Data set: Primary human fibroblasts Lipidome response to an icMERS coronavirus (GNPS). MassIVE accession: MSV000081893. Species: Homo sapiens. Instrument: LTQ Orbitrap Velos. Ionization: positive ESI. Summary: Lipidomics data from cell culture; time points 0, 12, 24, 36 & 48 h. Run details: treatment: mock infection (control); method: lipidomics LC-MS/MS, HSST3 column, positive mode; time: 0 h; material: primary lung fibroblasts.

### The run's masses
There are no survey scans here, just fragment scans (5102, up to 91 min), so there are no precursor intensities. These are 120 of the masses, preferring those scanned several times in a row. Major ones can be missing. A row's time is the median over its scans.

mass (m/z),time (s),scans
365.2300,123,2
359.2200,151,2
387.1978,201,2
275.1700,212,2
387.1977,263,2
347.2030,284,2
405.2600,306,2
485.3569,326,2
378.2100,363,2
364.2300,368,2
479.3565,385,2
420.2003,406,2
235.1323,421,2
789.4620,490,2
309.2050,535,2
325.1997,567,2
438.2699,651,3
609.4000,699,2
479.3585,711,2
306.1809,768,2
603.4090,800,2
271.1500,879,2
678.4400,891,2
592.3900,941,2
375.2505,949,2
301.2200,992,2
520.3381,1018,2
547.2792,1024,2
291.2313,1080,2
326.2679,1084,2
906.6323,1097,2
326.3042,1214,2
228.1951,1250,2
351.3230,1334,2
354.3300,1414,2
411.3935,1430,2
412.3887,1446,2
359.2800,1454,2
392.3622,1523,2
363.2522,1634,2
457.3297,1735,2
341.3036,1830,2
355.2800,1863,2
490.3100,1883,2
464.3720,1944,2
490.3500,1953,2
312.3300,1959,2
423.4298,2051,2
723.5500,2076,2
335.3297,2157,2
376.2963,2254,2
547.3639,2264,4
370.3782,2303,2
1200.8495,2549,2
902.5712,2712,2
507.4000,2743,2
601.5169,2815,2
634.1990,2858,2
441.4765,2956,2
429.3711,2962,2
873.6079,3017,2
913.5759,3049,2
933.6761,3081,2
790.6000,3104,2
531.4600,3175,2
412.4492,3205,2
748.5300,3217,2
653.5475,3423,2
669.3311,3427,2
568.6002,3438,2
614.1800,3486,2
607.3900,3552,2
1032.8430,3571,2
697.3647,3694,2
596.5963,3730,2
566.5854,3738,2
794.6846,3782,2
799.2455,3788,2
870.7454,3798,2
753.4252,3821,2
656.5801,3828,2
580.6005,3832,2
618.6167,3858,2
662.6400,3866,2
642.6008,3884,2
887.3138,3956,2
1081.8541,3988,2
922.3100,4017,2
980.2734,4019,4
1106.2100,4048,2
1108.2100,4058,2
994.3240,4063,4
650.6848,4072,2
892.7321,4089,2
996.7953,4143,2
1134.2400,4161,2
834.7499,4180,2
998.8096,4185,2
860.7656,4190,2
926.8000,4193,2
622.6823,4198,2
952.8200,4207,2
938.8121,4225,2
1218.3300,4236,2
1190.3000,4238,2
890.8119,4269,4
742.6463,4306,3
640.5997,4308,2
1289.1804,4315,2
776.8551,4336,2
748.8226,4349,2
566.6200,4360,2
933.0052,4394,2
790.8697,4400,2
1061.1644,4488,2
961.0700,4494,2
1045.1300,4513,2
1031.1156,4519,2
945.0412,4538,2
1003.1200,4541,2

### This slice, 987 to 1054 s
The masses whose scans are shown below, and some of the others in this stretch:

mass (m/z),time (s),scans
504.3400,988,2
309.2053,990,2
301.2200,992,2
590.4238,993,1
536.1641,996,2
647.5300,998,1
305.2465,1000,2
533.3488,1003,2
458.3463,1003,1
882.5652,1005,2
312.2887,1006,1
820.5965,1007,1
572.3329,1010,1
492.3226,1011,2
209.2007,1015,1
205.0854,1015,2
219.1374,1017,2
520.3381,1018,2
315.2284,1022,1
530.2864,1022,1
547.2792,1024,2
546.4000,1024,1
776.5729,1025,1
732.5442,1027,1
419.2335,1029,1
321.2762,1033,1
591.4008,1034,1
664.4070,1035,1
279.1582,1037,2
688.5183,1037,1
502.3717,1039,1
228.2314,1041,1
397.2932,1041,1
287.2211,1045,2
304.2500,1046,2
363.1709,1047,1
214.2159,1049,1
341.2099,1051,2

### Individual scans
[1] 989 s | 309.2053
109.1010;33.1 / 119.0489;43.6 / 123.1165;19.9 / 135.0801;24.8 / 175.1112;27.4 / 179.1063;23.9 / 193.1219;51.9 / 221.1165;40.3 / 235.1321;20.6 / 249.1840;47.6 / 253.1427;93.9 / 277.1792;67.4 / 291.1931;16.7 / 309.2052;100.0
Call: Best ion formula, uncertain: C18H29O4+. A better scan would help confirm this.

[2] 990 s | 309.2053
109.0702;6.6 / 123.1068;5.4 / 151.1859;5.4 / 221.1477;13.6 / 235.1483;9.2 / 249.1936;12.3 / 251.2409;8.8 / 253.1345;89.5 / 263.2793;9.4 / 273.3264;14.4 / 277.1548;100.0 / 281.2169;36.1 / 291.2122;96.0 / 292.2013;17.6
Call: Best ion formula, uncertain: C18H29O4+. A better scan would help confirm this. Some main peaks are unassigned, so the spectrum may be mixed.

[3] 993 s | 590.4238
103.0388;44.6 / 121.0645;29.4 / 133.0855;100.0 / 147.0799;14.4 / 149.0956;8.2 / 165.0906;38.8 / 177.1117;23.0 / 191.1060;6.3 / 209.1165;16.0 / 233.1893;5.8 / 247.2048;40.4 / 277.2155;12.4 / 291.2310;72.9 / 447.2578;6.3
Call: [M+NH4]+ of C31H56O9; a weak lead is CCCCCCCCCc1ccc(OCCOCCOCCOCCOCCOCCOCCOCCO)cc1 or something close to it.
Candidates for C31H56O9 [M+NH4]+, with the chance of each:
  0.17 CCCCCCCCCc1ccc(OCCOCCOCCOCCOCCOCCOCCOCCO)cc1
  0.11 CCCCCCC(C)(C)c1ccc(OCCOCCOCCOCCOCCOCCOCCOCCO)cc1
  0.72 not listed

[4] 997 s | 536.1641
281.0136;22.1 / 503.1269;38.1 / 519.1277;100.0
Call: Reads as siloxane background ion. A better scan would help confirm this.

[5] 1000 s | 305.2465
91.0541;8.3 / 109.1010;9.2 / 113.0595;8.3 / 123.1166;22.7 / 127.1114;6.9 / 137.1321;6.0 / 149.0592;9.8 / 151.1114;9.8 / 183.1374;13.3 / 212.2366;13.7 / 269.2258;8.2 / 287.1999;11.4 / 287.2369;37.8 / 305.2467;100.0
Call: Fragment formulas: 287.2369 C20H31O+, 183.1374 C11H19O2+, 149.0592 C9H9O2+, 123.1166 C9H15+. Ion C20H33O2+, likely [M+H]+ of C20H32O2; structure open.

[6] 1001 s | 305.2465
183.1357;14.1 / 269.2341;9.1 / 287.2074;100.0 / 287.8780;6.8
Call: Ion formula C20H33O2+; adduct and structure open. A better scan would help confirm this. Some main peaks are unassigned, so the spectrum may be mixed.

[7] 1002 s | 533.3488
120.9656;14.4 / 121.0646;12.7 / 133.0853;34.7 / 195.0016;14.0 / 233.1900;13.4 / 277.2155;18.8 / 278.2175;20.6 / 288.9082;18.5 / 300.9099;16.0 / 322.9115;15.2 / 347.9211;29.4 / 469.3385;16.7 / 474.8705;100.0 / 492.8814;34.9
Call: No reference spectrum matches. Formula: undetermined.

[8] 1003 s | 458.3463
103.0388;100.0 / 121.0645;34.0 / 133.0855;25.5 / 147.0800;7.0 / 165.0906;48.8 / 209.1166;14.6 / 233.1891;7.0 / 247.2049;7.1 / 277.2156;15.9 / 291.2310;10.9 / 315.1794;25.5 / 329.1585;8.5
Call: [M+NH4]+ of C25H44O6; a weak lead is CCCCCCC(C)(C)c1ccc(OCCOCCOCCOCCOCCO)cc1 or something close to it. Class: Benzene and substituted derivatives.
Candidates for C25H44O6 [M+NH4]+, with the chance of each:
  0.27 CCCCCCC(C)(C)c1ccc(OCCOCCOCCOCCOCCO)cc1
  0.16 CCCCCCCCCc1ccc(OCCOCCOCCOCCOCCO)cc1
  0.57 not listed

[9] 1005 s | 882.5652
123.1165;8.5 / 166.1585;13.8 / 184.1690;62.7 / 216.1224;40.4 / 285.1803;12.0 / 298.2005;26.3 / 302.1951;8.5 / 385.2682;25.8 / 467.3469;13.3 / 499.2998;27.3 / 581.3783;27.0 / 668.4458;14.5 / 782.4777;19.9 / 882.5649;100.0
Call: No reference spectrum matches. Formula: undetermined. Fragments with one fitting formula: 166.1585 C11H20N+, 123.1165 C9H15+.

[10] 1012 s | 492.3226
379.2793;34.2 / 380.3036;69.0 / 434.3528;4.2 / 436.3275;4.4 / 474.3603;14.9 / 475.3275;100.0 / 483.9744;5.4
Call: Best ion formula, uncertain: C28H47NO4P+. Another ion of the same compound would help confirm this. Some main peaks are unassigned, so the spectrum may be mixed.

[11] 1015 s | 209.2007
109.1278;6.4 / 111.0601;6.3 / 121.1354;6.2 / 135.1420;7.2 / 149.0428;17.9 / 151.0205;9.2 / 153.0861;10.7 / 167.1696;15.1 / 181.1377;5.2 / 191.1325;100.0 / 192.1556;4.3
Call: Ion formula C13H25N2+; adduct and structure open. A better scan would help confirm this. Some main peaks are unassigned, so the spectrum may be mixed.

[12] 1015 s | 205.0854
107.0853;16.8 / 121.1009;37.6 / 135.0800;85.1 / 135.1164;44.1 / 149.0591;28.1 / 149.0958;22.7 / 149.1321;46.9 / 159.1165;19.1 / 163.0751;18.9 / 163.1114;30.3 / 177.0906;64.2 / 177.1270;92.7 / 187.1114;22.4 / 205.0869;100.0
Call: Ion formula C12H13O3+; adduct and structure open.

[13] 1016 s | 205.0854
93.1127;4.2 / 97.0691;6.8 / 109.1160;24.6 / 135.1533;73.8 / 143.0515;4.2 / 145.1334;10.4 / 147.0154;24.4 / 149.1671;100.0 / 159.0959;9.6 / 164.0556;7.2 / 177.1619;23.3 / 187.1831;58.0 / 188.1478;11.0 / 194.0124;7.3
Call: Ion formula C12H13O3+; adduct and structure open. A better scan would help confirm this. Some main peaks are unassigned, so the spectrum may be mixed.

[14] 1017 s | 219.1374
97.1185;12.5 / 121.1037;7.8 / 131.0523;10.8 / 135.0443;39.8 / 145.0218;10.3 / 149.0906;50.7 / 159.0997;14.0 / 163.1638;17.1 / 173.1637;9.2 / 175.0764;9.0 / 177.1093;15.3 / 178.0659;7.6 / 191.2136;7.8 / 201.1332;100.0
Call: Ion formula C14H19O2+; adduct and structure open. A better scan would help confirm this. Some main peaks are unassigned, so the spectrum may be mixed.

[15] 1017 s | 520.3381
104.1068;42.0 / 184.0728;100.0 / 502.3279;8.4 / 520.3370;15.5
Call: [M+H]+ of LPC 18:2, C26H50NO7P (rule-based lipid annotation).

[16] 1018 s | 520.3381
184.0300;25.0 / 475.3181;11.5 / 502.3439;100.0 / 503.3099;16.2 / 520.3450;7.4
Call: Ion formula C26H51NO7P+; adduct and structure open. A better scan would help confirm this. Some main peaks are unassigned, so the spectrum may be mixed.

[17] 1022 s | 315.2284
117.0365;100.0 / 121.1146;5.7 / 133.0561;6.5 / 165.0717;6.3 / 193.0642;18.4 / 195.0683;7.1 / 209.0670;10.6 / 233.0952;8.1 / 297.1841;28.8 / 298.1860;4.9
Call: Best ion formula, uncertain: C19H32NaO2+. Another ion of the same compound would help confirm this. Some main peaks are unassigned, so the spectrum may be mixed.

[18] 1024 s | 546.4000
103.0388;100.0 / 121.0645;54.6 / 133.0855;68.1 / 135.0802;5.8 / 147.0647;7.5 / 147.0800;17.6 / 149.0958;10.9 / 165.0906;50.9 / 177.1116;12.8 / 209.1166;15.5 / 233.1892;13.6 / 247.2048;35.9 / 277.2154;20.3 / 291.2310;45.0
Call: Assigned product ions: 165.0906 C10H13O2+, 121.0645 C8H9O+, 103.0388 C4H7O3+. [M+NH4]+ of C29H52O8; a weak lead is CCCCCCCCCc1ccc(OCCOCCOCCOCCOCCOCCOCCO)cc1 or something close to it.
Candidates for C29H52O8 [M+NH4]+, with the chance of each:
  0.13 CCCCCCCCCc1ccc(OCCOCCOCCOCCOCCOCCOCCO)cc1
  0.13 CCCCCCC(C)(C)c1ccc(OCCOCCOCCOCCOCCOCCOCCO)cc1
  0.74 not listed

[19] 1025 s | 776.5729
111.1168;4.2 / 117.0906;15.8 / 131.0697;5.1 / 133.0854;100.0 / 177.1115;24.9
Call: [M+NH4]+ of C38H78O14; a weak lead is CCCCCCCCCCCCOCCOCCOCCOCCOCCOCCOCCOCCOCCOCCOCCOCCOCCO or something close to it. Class: Organooxygen compounds.
Candidates for C38H78O14 [M+NH4]+, with the chance of each:
  0.41 CCCCCCCCCCCCOCCOCCOCCOCCOCCOCCOCCOCCOCCOCCOCCOCCOCCO
  0.59 not listed

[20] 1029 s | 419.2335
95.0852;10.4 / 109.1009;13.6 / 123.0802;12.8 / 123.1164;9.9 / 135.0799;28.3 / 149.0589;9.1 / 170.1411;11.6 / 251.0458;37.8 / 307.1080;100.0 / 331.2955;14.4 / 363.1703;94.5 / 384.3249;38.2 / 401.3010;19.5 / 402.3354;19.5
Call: Best ion formula, uncertain: C24H36O4P+. May be an in-source fragment.

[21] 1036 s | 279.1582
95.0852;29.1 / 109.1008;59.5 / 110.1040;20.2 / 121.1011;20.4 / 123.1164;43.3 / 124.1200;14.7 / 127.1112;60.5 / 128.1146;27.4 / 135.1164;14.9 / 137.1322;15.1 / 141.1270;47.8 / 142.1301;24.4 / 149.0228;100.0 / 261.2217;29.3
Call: Ion C16H23O4+, likely [M+H]+ of C16H22O4; structure open. Class: Benzene and substituted derivatives.
Candidates for C16H22O4 [M+H]+, with the chance of each:
  0.15 Dibutyl phthalate, CCCCOC(=O)c1ccccc1C(=O)OCCCC
  0.04 MEHP, CCCCC(CC)COC(=O)c1ccccc1C(=O)O
  0.03 Octyl hydrogen phthalate, CCCCCCCCOC(=O)c1ccccc1C(=O)O
  0.78 not listed

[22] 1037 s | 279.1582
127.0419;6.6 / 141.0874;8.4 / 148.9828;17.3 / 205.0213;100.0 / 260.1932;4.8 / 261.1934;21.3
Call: Ion formula C16H23O4+; adduct and structure open. A better scan would help confirm this. Some main peaks are unassigned, so the spectrum may be mixed.

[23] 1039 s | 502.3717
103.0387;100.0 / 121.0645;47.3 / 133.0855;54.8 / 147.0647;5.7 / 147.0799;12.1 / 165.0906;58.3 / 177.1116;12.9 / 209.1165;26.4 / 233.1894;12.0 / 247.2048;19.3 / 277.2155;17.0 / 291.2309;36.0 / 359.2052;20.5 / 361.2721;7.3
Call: [M+NH4]+ of C27H48O7; a weak lead is CCCCCCCCCc1ccc(OCCOCCOCCOCCOCCOCCO)cc1 or something close to it.
Candidates for C27H48O7 [M+NH4]+, with the chance of each:
  0.12 CCCCCCCCCc1ccc(OCCOCCOCCOCCOCCOCCO)cc1
  0.09 CCCCCCC(C)(C)c1ccc(OCCOCCOCCOCCOCCOCCO)cc1
  0.79 not listed

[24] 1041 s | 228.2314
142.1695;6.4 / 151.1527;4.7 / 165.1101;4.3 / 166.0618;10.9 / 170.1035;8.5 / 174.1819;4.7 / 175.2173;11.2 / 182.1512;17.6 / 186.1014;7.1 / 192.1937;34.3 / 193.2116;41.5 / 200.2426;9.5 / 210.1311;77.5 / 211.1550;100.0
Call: Best ion formula, uncertain: C14H30NO+. Some main peaks are unassigned, so the spectrum may be mixed.

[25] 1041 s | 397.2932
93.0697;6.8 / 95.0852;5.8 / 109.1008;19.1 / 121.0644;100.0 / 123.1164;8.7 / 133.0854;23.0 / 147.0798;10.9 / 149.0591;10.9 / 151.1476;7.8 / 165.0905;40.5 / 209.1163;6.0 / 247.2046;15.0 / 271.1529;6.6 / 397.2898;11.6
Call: [M+H]+ of C23H40O5; a weak lead is nonoxynol 4, CCCCCCCCCc1ccc(OCCOCCOCCOCCO)cc1 or something close to it.
Candidates for C23H40O5 [M+H]+, with the chance of each:
  0.05 nonoxynol 4, CCCCCCCCCc1ccc(OCCOCCOCCOCCO)cc1
  0.05 CCCCCCC(C)(C)c1ccc(OCCOCCOCCOCCO)cc1
  0.90 not listed

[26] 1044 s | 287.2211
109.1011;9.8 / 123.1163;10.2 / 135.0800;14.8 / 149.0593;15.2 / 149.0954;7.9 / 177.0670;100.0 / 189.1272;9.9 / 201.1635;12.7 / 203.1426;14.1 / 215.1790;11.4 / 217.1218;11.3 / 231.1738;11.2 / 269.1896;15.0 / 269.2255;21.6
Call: Ion formula C16H31O4+; adduct and structure open. A better scan would help confirm this.

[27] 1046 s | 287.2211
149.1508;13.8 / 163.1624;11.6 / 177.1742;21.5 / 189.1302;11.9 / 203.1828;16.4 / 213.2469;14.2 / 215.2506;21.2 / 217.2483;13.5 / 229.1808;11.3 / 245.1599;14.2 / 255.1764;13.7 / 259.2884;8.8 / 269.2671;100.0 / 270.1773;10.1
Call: Best ion formula, uncertain: C16H31O4+. A better scan would help confirm this. Some main peaks are unassigned, so the spectrum may be mixed.

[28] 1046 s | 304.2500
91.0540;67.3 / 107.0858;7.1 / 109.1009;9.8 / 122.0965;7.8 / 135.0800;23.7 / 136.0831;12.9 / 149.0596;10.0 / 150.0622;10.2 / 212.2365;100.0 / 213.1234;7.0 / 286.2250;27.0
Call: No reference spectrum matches. Formula: undetermined. Fragments with one fitting formula: 91.0540 C7H7+. Often a marker: 91.0540 (benzyl or tropylium); isomers are possible.

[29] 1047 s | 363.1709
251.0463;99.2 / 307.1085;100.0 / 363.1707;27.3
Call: Ion C20H28O4P+, likely [M+H]+ of C20H27O4P; structure open. Class: Organic phosphoric acids and derivatives.
Candidates for C20H27O4P [M+H]+, with the chance of each:
  0.28 bis(4-tert-butylphenyl) hydrogen phosphate, CC(C)(C)c1ccc(OP(=O)(O)Oc2ccc(C(C)(C)C)cc2)cc1
  0.08 bis(2-tert-butylphenyl) hydrogen phosphate, CC(C)(C)c1ccccc1OP(=O)(O)Oc1ccccc1C(C)(C)C
  0.64 not listed

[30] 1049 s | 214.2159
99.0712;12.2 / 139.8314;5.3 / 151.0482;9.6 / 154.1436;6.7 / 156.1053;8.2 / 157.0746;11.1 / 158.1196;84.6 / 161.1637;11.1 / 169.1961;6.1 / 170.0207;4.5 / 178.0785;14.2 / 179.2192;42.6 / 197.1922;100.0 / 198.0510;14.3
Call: Best ion formula, uncertain: C13H28NO+. A better scan would help confirm this. Some main peaks are unassigned, so the spectrum may be mixed.

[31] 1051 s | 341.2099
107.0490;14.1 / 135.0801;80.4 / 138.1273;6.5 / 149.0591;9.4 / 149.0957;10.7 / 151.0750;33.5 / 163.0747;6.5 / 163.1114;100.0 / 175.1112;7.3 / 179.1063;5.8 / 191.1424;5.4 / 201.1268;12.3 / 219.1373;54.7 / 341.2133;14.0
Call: Fragments: 219.1373 C14H19O2+, 163.1114 C11H15O+, 135.0801 C9H11O+. Ion formula C22H29O3+; adduct and structure open.

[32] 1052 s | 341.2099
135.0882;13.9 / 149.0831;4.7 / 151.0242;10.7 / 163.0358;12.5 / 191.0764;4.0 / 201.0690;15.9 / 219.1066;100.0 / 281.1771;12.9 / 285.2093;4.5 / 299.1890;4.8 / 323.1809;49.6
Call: Ion formula C22H29O3+; adduct and structure open. A better scan would help confirm this. Some main peaks are unassigned, so the spectrum may be mixed.

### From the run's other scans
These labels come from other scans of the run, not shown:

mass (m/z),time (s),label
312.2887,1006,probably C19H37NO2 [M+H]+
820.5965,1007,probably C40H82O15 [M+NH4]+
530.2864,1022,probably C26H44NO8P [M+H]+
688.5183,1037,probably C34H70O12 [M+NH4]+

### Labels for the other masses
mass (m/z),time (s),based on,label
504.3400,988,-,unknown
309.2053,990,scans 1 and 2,tentatively C18H29O4+
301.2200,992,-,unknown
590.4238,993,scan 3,"tentatively CCCCCCCCCc1ccc(OCCOCCOCCOCCOCCOCCOCCOCCO)cc1 or an isomer, C31H56O9 [M+NH4]+, usually a lab contaminant"
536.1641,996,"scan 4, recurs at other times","probably a siloxane background ion (perhaps background, or a peak's tail)"
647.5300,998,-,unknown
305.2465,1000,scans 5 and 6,probably C20H32O2 [M+H]+
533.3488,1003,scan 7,unknown
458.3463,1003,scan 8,"tentatively CCCCCCC(C)(C)c1ccc(OCCOCCOCCOCCOCCO)cc1 or an isomer, C25H44O6 [M+NH4]+, usually a lab contaminant"
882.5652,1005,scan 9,unknown
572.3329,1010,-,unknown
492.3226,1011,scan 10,tentatively C28H47NO4P+ (the spectrum may be mixed)
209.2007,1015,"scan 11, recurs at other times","probably C13H25N2+ (the spectrum may be mixed) (perhaps background, or a peak's tail)"
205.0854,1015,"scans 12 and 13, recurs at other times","probably C12H13O3+ (perhaps background, or a peak's tail)"
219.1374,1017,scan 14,probably C14H19O2+ (the spectrum may be mixed)
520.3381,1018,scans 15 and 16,"LPC 18:2, C26H50NO7P [M+H]+"
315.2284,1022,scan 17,tentatively C19H32NaO2+ (the spectrum may be mixed)
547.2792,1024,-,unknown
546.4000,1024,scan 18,"tentatively CCCCCCCCCc1ccc(OCCOCCOCCOCCOCCOCCOCCO)cc1 or an isomer, C29H52O8 [M+NH4]+, usually a lab contaminant"
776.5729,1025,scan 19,"tentatively CCCCCCCCCCCCOCCOCCOCCOCCOCCOCCOCCOCCOCCOCCOCCOCCOCCO or an isomer, C38H78O14 [M+NH4]+, usually a lab contaminant"
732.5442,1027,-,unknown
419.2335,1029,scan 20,tentatively C24H36O4P+
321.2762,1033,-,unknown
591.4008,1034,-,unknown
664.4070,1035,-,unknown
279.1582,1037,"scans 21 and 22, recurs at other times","probably C16H22O4 [M+H]+ (perhaps background, or a peak's tail)"
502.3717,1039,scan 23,"tentatively CCCCCCCCCc1ccc(OCCOCCOCCOCCOCCOCCO)cc1 or an isomer, C27H48O7 [M+NH4]+, usually a lab contaminant"
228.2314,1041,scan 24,tentatively C14H30NO+ (the spectrum may be mixed)
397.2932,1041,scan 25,"tentatively nonoxynol 4 or an isomer, C23H40O5 [M+H]+, usually a lab contaminant"
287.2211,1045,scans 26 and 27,probably C16H31O4+
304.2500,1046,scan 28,unknown
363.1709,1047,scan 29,probably C20H27O4P [M+H]+
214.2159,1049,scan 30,tentatively C13H28NO+ (the spectrum may be mixed)
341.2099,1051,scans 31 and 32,C22H29O3+